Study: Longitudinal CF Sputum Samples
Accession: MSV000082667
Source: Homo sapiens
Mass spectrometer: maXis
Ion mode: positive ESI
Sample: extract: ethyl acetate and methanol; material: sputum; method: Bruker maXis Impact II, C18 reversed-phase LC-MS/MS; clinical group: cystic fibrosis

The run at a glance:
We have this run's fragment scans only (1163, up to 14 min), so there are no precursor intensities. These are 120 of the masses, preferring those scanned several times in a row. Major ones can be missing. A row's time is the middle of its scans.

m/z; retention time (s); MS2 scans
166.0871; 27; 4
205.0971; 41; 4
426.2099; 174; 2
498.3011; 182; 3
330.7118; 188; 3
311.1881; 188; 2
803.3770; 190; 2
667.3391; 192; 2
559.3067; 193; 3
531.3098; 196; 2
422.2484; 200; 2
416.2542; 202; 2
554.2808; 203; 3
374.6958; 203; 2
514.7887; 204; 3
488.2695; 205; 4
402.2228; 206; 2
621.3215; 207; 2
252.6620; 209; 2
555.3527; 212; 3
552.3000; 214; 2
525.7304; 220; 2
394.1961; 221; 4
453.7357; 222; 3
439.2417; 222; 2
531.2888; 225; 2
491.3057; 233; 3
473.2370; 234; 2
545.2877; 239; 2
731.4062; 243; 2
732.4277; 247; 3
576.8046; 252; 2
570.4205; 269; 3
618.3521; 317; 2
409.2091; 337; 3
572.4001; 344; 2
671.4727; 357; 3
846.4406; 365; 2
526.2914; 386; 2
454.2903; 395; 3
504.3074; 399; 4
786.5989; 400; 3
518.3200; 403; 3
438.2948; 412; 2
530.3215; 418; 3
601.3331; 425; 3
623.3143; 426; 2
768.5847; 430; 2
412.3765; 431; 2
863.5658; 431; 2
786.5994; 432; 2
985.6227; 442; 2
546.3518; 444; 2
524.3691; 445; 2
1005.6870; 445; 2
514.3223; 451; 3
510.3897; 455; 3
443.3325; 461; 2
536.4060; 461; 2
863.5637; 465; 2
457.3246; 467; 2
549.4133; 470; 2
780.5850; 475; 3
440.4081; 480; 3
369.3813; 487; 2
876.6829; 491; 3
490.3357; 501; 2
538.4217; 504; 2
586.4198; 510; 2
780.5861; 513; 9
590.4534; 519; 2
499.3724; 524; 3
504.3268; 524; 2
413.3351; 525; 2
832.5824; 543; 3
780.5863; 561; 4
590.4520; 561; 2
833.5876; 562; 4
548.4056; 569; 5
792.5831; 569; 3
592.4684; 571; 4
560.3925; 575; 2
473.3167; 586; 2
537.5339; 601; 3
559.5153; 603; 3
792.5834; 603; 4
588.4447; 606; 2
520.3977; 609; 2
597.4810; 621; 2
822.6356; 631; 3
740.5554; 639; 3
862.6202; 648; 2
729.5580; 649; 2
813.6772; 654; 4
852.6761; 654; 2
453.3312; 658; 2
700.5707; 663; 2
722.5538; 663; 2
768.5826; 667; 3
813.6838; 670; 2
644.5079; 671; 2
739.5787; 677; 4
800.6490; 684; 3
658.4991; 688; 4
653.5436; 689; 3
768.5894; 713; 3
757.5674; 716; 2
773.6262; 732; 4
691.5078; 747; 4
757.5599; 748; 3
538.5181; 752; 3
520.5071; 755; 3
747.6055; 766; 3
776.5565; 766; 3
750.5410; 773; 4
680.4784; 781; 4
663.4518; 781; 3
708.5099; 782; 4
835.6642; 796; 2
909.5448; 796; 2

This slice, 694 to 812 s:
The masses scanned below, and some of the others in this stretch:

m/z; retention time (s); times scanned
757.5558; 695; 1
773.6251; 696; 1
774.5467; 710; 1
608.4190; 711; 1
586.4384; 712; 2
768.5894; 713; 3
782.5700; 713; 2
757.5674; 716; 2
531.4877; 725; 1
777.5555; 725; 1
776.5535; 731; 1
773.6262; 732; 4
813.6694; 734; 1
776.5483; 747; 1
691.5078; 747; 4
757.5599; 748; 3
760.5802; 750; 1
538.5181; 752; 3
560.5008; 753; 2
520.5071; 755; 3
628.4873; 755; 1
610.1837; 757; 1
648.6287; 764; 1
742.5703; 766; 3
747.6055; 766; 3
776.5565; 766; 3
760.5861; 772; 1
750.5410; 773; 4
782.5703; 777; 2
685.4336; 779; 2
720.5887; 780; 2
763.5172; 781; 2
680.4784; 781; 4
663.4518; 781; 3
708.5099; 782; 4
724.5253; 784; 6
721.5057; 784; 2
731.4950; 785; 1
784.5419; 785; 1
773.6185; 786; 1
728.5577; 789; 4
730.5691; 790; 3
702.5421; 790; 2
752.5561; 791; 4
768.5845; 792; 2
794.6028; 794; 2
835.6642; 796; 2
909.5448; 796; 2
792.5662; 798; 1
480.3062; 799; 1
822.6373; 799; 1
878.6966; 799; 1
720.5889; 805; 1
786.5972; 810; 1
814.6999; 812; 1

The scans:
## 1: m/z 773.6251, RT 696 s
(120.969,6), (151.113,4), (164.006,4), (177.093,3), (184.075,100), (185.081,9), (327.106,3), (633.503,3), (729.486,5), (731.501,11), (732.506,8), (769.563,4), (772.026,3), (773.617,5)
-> Probably PC O-36:2, C44H86NO7P, as [M+H]+. What was isolated is the M+1 isotope of that ion.

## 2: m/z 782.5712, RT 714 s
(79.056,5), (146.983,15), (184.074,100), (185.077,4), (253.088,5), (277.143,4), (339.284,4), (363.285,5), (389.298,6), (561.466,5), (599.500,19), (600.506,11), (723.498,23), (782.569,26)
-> Composition C42H82NNaO8P+; not identified further.
Annotated peaks:
  m/z 146.983 C4H4O4P+
  m/z 277.143 C16H21O4+
  m/z 339.284 C19H40NaO3+
  m/z 363.285 C21H40NaO3+
  m/z 782.569 C42H82NNaO8P+ precursor

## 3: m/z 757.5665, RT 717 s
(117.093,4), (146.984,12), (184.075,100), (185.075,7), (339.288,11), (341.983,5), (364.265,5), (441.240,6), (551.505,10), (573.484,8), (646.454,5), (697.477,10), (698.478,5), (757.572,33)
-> A weak lead: SM 40:7;O2, C45H79N2O6P, [M+H-H2O]+. A better scan would help confirm this.
Annotated peaks:
  m/z 146.984 C4H4O4P+
  m/z 184.075 C12H10NO+
  m/z 364.265 C25H34NO+
  m/z 646.454 C38H65NO5P+

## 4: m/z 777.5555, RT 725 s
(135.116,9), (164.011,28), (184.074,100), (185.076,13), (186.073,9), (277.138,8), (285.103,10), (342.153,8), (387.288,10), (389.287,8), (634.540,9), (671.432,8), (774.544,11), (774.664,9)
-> Tentative composition C45H79NO7P+. What was isolated is the M+1 isotope of that ion.

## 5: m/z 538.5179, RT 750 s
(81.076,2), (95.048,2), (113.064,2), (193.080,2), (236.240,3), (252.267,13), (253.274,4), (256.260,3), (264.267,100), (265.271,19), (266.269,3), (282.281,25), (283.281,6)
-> Lipid: Cer 18:1;O2/16:0 (C34H67NO3, [M+H]+).
Annotated peaks:
  m/z 252.267 C17H34N+
  m/z 264.267 C18H34N+

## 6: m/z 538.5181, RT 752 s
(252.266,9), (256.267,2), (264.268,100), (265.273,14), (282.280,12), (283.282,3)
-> The fragments point to ceramide: Cer 18:1;O2/16:0, C34H67NO3, [M+H]+. Double-bond positions are not determined.
Annotated peaks:
  m/z 252.266 C17H34N+
  m/z 264.268 C18H34N+
  m/z 282.280 C18H36NO+

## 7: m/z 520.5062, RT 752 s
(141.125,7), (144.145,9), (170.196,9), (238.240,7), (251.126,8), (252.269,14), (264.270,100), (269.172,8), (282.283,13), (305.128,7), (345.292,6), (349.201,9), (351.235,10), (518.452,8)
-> Elutes with scan 5, and together they fit one molecule, C34H67NO3, as [M+H]+ there and [M+H-H2O]+ here. Lipid: Cer 18:1;O2/16:0 (C34H67NO3, [M+H-H2O]+). Double-bond positions are not determined.
Annotated peaks:
  m/z 252.269 C17H34N+
  m/z 264.270 C18H34N+

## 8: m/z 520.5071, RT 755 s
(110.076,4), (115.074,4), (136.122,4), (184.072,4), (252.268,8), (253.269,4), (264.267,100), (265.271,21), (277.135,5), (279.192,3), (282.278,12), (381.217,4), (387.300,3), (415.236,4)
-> Comes out with scan 5, and together they fit one molecule, C34H67NO3, as [M+H]+ there and [M+H-H2O]+ here. Cer 18:1;O2/16:0, C34H67NO3, [M+H-H2O]+; ceramide by its class-specific fragments.
Annotated peaks:
  m/z 252.268 C17H34N+
  m/z 264.267 C18H34N+
  m/z 282.278 C18H36NO+

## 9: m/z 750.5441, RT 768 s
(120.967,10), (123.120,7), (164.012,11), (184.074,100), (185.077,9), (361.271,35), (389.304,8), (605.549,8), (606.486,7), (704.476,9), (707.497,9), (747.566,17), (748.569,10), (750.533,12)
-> Tentative composition C43H77NO7P+.
Annotated peaks:
  m/z 120.967 C2H2O4P+
  m/z 184.074 C5H15NO4P+
  m/z 361.271 C23H37O3+
  m/z 389.304 C25H41O3+
  m/z 605.549 C39H73O4+
  m/z 707.497 C41H72O7P+
  m/z 750.533 C43H77NO7P+ precursor

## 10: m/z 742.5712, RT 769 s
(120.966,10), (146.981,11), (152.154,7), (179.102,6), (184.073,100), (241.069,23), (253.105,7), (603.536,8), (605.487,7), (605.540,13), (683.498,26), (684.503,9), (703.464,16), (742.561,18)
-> Probably PC O-34:3, C42H80NO7P, as [M+H]+.
Annotated peaks:
  m/z 184.073 C5H15NO4P+
  m/z 603.536 C39H71O4+
  m/z 683.498 C39H72O7P+

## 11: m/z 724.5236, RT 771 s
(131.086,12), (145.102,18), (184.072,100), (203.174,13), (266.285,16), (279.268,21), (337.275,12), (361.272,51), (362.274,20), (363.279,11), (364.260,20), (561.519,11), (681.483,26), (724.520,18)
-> Tentative composition C41H75NO7P+.
Annotated peaks:
  m/z 131.086 C10H11+
  m/z 184.072 C5H15NO4P+
  m/z 266.285 C18H36N+
  m/z 279.268 C19H35O+
  m/z 361.272 C23H37O3+
  m/z 681.483 C39H70O7P+
  m/z 724.520 C41H75NO7P+ precursor

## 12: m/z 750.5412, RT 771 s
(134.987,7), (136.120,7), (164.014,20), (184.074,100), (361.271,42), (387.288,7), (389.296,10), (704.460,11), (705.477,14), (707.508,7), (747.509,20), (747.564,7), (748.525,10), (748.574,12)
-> Tentative composition C43H77NO7P+. Class: Glycerophospholipids.
Annotated peaks:
  m/z 361.271 C23H37O3+
  m/z 387.288 C25H39O3+

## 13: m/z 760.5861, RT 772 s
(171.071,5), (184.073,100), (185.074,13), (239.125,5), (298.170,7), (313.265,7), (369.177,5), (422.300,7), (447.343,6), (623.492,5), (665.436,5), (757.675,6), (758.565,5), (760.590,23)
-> PC 34:1, C42H82NO8P, [M+H]+; phosphatidylcholine by its class-specific fragments. Only the total of carbons and double bonds is known.
Annotated peaks:
  m/z 184.073 C5H15NO4P+
  m/z 422.300 C21H45NO5P+
  m/z 760.590 C42H83NO8P+ precursor

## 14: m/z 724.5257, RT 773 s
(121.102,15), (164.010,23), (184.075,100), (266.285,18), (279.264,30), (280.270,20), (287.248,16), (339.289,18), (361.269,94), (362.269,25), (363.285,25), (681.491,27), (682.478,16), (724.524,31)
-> Tentative composition C41H75NO7P+.
Annotated peaks:
  m/z 121.102 C9H13+
  m/z 164.010 C4H7NO4P+
  m/z 184.075 C12H10NO+
  m/z 266.285 C18H36N+
  m/z 339.289 C21H39O3+
  m/z 362.269 C22H36NO3+
  m/z 682.478 C38H69NO7P+
  m/z 724.524 C41H75NO7P+ precursor

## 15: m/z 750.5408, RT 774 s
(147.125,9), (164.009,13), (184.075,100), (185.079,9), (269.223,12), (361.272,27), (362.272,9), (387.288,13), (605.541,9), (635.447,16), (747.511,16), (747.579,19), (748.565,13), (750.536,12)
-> Tentative composition C43H77NO7P+.
Annotated peaks:
  m/z 164.009 C4H7NO4P+
  m/z 361.272 C23H37O3+
  m/z 387.288 C25H39O3+
  m/z 750.536 C43H77NO7P+ precursor

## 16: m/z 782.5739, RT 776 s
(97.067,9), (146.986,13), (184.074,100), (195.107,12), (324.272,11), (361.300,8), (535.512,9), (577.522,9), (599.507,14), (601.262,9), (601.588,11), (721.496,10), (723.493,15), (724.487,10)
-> A weak lead: PC 36:4, C44H80NO8P, [M+H]+. A better scan would help confirm this.
Annotated peaks:
  m/z 601.588 C41H77O2+
  m/z 723.493 C41H72O8P+
  m/z 724.487 C40H71NO8P+

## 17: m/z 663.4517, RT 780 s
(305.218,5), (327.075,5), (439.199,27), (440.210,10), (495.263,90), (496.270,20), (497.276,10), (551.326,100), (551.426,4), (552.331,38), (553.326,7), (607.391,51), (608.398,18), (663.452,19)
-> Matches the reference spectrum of Tris(2,4-di-tert-butylphenyl)phosphate. Formula C42H63O4P, ion [M+H]+, structure CC(C)(C)c1ccc(OP(=O)(Oc2ccc(C(C)(C)C)cc2C(C)(C)C)Oc2ccc(C(C)(C)C)cc2C(C)(C)C)c(C(C)(C)C)c1. Isomers are not excluded.
Annotated peaks:
  m/z 327.075 C18H16O4P+
  m/z 439.199 C26H32O4P+
  m/z 495.263 C30H40O4P+
  m/z 551.326 C34H48O4P+
  m/z 607.391 C38H56O4P+
  m/z 663.452 C42H64O4P+ precursor

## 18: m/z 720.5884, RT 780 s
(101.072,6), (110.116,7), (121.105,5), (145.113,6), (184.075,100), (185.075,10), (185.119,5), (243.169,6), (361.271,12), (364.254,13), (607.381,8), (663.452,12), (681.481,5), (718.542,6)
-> ether phosphatidylcholine; PC O-32:0; C40H82NO7P; [M+H]+.
Annotated peaks:
  m/z 361.271 C23H37O3+

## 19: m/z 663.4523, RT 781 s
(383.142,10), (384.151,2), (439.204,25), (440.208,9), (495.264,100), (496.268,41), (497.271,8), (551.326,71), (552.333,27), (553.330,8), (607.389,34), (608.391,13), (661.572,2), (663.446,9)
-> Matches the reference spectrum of Tris(2,4-di-tert-butylphenyl)phosphate. Formula C42H63O4P, ion [M+H]+, structure CC(C)(C)c1ccc(OP(=O)(Oc2ccc(C(C)(C)C)cc2C(C)(C)C)Oc2ccc(C(C)(C)C)cc2C(C)(C)C)c(C(C)(C)C)c1. Isomers are not excluded.
Annotated peaks:
  m/z 383.142 C22H24O4P+
  m/z 439.204 C26H32O4P+
  m/z 495.264 C30H40O4P+
  m/z 551.326 C34H48O4P+
  m/z 607.389 C38H56O4P+
  m/z 663.446 C42H64O4P+ precursor

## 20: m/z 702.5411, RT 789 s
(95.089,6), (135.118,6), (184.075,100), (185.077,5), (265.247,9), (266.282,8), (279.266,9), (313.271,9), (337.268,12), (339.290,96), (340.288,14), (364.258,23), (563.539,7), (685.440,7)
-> Composition C39H77NO7P+; not identified further.
Annotated peaks:
  m/z 184.075 C12H10NO+
  m/z 266.282 C18H36N+
  m/z 279.266 C19H35O+
  m/z 313.271 C19H37O3+
  m/z 339.290 C21H39O3+
  m/z 364.258 C18H39NO4P+
  m/z 563.539 C37H71O3+

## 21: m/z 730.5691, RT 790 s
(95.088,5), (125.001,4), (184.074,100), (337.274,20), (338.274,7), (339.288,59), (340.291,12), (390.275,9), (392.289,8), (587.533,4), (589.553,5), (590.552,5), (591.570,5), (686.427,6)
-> Composition C41H81NO7P+; not identified further. Class: Glycerophospholipids.
Annotated peaks:
  m/z 337.274 C21H37O3+
  m/z 339.288 C21H39O3+
  m/z 392.289 C20H43NO4P+
  m/z 589.553 C39H73O3+
  m/z 590.552 C38H72NO3+
  m/z 591.570 C39H75O3+

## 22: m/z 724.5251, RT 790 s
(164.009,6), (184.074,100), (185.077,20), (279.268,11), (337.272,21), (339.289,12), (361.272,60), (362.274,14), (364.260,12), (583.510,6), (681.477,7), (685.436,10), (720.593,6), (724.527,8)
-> Composition C39H76NNaO7P+; not identified further. This ion alone may not settle the call.
Annotated peaks:
  m/z 279.268 C19H35O+
  m/z 681.477 C37H71NaO7P+
  m/z 724.527 C39H76NNaO7P+ precursor

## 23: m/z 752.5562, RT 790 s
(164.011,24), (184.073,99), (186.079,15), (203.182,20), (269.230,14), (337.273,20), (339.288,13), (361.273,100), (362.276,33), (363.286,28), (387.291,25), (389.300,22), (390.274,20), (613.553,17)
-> Composition C43H79NO7P+; not identified further.
Annotated peaks:
  m/z 184.073 C5H15NO4P+
  m/z 337.273 C21H37O3+
  m/z 339.288 C21H39O3+
  m/z 361.273 C23H37O3+
  m/z 363.286 C23H39O3+
  m/z 390.274 C20H41NO4P+
  m/z 613.553 C41H73O3+

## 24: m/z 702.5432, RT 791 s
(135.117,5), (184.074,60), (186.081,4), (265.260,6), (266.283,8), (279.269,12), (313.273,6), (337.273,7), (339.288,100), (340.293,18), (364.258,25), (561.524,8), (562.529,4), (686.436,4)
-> Composition C39H77NO7P+; not identified further.
Annotated peaks:
  m/z 135.117 C10H15+
  m/z 266.283 C18H36N+
  m/z 279.269 C19H35O+
  m/z 313.273 C19H37O3+
  m/z 337.273 C21H37O3+
  m/z 339.288 C21H39O3+
  m/z 364.258 C18H39NO4P+
  m/z 561.524 C37H69O3+
  m/z 562.529 C33H73NO3P+

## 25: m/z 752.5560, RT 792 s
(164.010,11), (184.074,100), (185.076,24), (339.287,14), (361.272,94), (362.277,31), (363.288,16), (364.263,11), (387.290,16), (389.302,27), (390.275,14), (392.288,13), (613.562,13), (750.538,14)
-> Composition C41H80NNaO7P+; not identified further. This ion alone may not settle the call.
Annotated peaks:
  m/z 387.290 C25H39O3+

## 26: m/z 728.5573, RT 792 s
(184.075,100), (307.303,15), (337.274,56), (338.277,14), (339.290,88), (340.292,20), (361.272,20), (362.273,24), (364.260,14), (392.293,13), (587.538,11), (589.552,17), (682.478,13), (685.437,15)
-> Composition C41H79NO7P+; not identified further.
Annotated peaks:
  m/z 184.075 C12H10NO+
  m/z 337.274 C21H37O3+
  m/z 339.290 C21H39O3+
  m/z 361.272 C23H37O3+
  m/z 587.538 C39H71O3+
  m/z 589.552 C39H73O3+

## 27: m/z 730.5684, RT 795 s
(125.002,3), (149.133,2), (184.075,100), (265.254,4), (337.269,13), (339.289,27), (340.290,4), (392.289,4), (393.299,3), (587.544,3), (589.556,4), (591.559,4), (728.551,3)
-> Composition C41H81NO7P+; not identified further.
Annotated peaks:
  m/z 184.075 C12H10NO+
  m/z 339.289 C21H39O3+

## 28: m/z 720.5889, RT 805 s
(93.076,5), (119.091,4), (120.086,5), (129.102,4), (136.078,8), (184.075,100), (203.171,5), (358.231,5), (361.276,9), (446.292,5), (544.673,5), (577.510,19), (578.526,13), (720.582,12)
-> Level 3: PC O-32:0 | C40H82NO7P | [M+H]+. Only the total of carbons and double bonds is known.
Annotated peaks:
  m/z 184.075 C12H10NO+
  m/z 578.526 C33H73NO4P+
  m/z 720.582 C40H83NO7P+ precursor

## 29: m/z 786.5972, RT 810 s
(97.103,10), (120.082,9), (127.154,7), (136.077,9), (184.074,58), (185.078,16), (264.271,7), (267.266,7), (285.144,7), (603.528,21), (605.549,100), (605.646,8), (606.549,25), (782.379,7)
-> phosphatidylcholine; PC 36:2; C44H84NO8P; [M+H]+. Sum composition; the individual chains are not resolved.
Annotated peaks:
  m/z 267.266 C18H35O+
  m/z 285.144 C11H26O6P+
  m/z 605.549 C39H73O4+

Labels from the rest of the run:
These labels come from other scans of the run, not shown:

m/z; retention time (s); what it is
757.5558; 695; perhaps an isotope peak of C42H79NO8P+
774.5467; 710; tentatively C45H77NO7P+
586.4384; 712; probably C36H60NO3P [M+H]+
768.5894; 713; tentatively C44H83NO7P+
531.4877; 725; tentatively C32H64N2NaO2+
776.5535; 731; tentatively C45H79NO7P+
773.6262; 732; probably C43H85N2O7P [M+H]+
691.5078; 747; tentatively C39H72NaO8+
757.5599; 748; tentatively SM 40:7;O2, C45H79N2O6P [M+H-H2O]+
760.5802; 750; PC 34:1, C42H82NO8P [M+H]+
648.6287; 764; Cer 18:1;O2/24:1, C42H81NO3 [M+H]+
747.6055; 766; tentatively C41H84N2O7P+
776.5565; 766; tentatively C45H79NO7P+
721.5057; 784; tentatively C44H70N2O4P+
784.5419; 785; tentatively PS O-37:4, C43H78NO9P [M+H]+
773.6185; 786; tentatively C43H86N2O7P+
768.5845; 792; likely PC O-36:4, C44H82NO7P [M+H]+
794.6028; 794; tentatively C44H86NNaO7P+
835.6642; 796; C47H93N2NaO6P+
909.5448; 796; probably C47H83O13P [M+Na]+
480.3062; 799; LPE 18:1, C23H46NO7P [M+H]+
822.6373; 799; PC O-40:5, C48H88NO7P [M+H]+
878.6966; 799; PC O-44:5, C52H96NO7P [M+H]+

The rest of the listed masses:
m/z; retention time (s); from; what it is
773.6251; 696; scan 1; perhaps an isotope peak of C44H87NO7P+
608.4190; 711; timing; probably [M+Na]+ of the molecule that gives 586.4384 (C36H60NO3P)
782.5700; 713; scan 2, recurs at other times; C42H82NNaO8P+ (perhaps background, or a peak's tail)
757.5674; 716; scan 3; tentatively SM 40:7;O2, C45H79N2O6P [M+H-H2O]+
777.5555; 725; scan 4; perhaps an isotope peak of C45H79NO7P+
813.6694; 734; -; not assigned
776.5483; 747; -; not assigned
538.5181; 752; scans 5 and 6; Cer 18:1;O2/16:0, C34H67NO3 [M+H]+
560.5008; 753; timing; probably [M+Na]+ of the molecule that gives 538.5181 (Cer 18:1;O2/16:0)
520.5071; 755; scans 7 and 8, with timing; probably [M+H-H2O]+ of the molecule that gives 538.5181 (Cer 18:1;O2/16:0)
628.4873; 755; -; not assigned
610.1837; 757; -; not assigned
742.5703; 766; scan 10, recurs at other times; likely PC O-34:3, C42H80NO7P [M+H]+ (perhaps background, or a peak's tail)
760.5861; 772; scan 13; PC 34:1, C42H82NO8P [M+H]+
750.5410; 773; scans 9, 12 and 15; tentatively C43H77NO7P+
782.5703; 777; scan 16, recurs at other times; tentatively PC 36:4, C44H80NO8P [M+H]+ (perhaps background, or a peak's tail)
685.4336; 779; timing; probably [M+Na]+ of the molecule that gives 663.4518 (putatively Tris(2,4-di-tert-butylphenyl)phosphate), usually a lab contaminant
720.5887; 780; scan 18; PC O-32:0, C40H82NO7P [M+H]+
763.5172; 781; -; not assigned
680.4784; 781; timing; probably [M+NH4]+ of the molecule that gives 663.4518 (putatively Tris(2,4-di-tert-butylphenyl)phosphate), usually a lab contaminant
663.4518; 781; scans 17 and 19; putatively Tris(2,4-di-tert-butylphenyl)phosphate, C42H63O4P [M+H]+, usually a lab contaminant
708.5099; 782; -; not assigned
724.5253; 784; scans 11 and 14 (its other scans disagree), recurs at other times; tentatively C41H75NO7P+ (perhaps background, or a peak's tail)
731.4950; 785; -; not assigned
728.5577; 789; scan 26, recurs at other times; C41H79NO7P+ (perhaps background, or a peak's tail)
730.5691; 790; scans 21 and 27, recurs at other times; C41H81NO7P+ (perhaps background, or a peak's tail)
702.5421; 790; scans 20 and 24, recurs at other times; C39H77NO7P+ (perhaps background, or a peak's tail)
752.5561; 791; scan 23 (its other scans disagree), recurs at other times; C43H79NO7P+ (perhaps background, or a peak's tail)
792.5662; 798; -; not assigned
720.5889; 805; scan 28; PC O-32:0, C40H82NO7P [M+H]+
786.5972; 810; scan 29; PC 36:2, C44H84NO8P [M+H]+
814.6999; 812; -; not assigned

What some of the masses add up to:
- At 712 s, 2 masses probably come from one molecule, C36H60NO3P: 586.4384 [M+H]+ and 608.4190 [M+Na]+.
- At 752 s, 3 masses probably come from one molecule, Cer 18:1;O2/16:0 (C34H67NO3): 538.5181 [M+H]+, 560.5008 [M+Na]+ and 520.5071 [M+H-H2O]+.
- At 781 s, 3 masses probably come from one molecule, putatively Tris(2,4-di-tert-butylphenyl)phosphate (C42H63O4P), usually a lab contaminant: 663.4518 [M+H]+, 685.4336 [M+Na]+ and 680.4784 [M+NH4]+.